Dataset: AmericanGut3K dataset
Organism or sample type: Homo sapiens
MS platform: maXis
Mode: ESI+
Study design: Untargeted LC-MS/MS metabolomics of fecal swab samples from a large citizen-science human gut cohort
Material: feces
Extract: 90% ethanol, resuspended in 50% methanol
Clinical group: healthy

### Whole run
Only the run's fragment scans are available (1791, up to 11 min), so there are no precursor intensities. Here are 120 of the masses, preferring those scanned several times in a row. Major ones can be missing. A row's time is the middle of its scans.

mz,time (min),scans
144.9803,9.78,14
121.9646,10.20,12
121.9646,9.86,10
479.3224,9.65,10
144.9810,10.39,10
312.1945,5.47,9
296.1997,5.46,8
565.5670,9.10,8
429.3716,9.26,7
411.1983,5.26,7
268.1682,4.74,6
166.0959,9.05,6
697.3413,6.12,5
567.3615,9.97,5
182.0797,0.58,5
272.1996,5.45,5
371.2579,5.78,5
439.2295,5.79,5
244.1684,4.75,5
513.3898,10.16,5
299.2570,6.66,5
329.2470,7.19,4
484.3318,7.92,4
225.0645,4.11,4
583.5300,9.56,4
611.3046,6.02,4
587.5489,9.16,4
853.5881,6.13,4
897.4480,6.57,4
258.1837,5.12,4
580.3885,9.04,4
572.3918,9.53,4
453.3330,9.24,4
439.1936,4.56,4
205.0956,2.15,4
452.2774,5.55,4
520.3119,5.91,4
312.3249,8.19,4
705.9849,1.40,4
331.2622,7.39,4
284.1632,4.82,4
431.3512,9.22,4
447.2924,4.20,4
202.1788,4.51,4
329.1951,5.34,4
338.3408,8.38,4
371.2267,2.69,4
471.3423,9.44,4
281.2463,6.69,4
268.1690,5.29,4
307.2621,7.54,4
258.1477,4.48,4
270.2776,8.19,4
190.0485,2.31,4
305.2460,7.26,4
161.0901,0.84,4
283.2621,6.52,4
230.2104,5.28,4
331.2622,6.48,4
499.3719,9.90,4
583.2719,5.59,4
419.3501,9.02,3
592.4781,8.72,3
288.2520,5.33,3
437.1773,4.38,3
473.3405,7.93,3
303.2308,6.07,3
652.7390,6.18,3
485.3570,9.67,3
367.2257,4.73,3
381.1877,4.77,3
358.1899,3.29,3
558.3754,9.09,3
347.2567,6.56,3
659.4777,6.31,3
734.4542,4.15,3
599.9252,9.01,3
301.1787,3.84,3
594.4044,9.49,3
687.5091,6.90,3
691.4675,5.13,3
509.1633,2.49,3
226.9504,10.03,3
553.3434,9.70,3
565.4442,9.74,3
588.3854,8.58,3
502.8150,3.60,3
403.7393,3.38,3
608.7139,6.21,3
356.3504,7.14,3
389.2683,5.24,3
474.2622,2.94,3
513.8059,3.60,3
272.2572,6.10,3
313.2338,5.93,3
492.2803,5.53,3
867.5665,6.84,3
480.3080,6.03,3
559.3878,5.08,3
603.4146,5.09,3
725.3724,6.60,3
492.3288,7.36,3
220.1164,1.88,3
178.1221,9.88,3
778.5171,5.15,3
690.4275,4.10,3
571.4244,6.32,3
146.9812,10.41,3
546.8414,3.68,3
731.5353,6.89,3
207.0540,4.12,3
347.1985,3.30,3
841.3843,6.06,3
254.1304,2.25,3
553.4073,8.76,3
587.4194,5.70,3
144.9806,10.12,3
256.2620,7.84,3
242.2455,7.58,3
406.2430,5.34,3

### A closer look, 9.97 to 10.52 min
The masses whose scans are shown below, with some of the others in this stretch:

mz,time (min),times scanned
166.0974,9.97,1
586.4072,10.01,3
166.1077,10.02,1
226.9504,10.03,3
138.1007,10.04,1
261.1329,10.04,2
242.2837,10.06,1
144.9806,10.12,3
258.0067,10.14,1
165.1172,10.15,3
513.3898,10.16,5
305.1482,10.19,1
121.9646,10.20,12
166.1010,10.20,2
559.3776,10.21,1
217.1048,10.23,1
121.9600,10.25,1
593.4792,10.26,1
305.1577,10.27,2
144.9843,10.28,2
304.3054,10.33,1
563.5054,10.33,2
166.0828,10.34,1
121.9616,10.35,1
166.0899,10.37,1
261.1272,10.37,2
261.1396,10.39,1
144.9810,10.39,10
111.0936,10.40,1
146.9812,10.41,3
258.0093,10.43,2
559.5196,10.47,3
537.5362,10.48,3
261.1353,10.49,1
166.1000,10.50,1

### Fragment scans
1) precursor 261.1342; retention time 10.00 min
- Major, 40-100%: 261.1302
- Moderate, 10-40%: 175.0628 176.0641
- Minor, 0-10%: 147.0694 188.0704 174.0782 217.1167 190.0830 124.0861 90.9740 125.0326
Formula candidates: C13H17N4O2+ 0.27.

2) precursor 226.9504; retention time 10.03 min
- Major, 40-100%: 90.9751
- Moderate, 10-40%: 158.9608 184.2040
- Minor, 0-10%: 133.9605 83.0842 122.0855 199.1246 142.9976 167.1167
Reads as salt cluster ion. Estimated probability 0.97.

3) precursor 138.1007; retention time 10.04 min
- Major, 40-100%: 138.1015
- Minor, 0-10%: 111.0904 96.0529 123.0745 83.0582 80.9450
Best ion formula, uncertain: C7H12N3+. A better scan would help confirm this.

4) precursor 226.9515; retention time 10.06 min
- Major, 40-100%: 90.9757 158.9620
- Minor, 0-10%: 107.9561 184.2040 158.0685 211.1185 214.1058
Reads as salt cluster ion. Estimated probability 0.97.

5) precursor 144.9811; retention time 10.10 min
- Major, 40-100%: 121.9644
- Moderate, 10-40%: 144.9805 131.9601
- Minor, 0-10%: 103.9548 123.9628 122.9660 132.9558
Reads as inorganic or metal-containing ion. Estimated probability 0.80.

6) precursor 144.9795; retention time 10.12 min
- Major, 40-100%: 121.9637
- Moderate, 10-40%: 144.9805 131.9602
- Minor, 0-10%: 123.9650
Best ion formula, uncertain: C2H7ClO3P+. A better scan would help confirm this. Much of the strong signal is not assigned to this ion.

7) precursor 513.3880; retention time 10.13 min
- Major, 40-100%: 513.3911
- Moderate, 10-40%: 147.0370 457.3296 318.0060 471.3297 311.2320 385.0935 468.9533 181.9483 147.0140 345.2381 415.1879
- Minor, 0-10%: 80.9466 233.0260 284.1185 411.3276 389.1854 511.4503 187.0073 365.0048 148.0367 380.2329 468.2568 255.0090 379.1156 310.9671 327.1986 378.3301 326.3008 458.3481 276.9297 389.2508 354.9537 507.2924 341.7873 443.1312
Best ion formula, uncertain: C33H53O4+. A better scan would help confirm this.

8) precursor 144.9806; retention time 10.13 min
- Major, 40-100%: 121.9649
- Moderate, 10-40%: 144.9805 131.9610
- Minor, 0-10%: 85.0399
Best ion formula, uncertain: C2H7ClO3P+. A better scan would help confirm this. Much of the strong signal is not assigned to this ion.

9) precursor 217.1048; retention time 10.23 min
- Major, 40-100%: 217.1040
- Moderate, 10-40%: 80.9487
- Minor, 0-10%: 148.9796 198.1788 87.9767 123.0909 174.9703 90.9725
Reads as inorganic or metal-containing ion. A better scan would help confirm this. Estimated probability 0.78.

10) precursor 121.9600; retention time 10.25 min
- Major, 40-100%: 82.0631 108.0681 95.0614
Reads as inorganic or metal-containing ion. A better scan would help confirm this. Estimated probability 0.73.

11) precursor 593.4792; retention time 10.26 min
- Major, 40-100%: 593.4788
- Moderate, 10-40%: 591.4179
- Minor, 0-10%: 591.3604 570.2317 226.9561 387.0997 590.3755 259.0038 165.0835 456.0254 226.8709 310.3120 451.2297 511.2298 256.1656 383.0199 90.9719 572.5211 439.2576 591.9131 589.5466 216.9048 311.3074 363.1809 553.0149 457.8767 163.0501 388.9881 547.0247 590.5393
Best ion formula, uncertain: C36H65O6+. A better scan would help confirm this.

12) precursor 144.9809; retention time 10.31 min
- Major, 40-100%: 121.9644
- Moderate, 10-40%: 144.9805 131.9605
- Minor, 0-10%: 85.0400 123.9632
Reads as inorganic or metal-containing ion. Estimated probability 0.80.

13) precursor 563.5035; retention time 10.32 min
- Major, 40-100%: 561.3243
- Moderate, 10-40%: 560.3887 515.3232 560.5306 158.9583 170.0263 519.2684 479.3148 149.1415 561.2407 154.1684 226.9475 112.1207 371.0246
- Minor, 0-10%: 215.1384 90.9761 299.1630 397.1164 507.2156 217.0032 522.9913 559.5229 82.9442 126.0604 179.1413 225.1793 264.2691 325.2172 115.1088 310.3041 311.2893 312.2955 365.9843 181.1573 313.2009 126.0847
Ion formula C36H67O4+; adduct and structure open. A better scan would help confirm this. Much of the strong signal is not assigned to this ion.

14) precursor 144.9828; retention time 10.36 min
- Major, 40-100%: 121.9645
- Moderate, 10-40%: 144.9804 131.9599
Best ion formula, uncertain: C5H2N2NaS+. A better scan would help confirm this. Much of the strong signal is not assigned to this ion.

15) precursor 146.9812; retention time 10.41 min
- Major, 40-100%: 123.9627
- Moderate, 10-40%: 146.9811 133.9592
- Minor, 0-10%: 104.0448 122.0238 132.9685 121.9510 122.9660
Reads as inorganic or metal-containing ion. Estimated probability 0.80.

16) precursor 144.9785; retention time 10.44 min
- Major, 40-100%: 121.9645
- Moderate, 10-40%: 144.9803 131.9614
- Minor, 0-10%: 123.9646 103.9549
Reads as inorganic or metal-containing ion. A better scan would help confirm this. Estimated probability 0.77.

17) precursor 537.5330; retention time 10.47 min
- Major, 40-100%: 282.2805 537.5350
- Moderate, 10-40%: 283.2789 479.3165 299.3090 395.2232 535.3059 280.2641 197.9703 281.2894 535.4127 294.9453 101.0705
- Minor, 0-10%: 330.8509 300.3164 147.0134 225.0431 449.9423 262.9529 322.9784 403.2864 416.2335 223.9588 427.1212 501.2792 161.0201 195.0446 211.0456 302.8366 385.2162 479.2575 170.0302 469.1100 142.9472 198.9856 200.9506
Best ion formula, uncertain: C34H69N2O2+. A better scan would help confirm this.

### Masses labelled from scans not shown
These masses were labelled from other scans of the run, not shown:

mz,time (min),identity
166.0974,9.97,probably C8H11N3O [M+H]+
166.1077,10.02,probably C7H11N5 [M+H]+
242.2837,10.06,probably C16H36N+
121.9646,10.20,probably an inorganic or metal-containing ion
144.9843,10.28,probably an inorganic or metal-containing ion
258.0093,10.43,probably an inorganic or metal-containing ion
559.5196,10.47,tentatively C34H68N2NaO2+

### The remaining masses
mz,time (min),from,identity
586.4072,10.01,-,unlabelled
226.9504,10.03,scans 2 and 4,probably a salt cluster ion
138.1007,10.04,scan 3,tentatively C7H12N3+
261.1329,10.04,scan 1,unlabelled
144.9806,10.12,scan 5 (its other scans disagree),probably an inorganic or metal-containing ion
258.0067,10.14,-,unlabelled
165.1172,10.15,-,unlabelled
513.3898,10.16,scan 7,tentatively C33H53O4+
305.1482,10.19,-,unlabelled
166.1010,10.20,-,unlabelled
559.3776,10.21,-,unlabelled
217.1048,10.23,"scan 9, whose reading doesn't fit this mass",unlabelled
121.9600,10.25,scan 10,probably an inorganic or metal-containing ion
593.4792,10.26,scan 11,tentatively C36H65O6+
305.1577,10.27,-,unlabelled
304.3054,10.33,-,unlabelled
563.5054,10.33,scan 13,probably C36H67O4+ (the spectrum may be mixed)
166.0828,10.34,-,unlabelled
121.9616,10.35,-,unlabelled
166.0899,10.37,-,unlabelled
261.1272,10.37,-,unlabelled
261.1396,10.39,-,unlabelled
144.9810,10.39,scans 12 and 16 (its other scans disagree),probably an inorganic or metal-containing ion
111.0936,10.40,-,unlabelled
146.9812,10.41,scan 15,probably an inorganic or metal-containing ion
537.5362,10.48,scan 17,tentatively C34H69N2O2+
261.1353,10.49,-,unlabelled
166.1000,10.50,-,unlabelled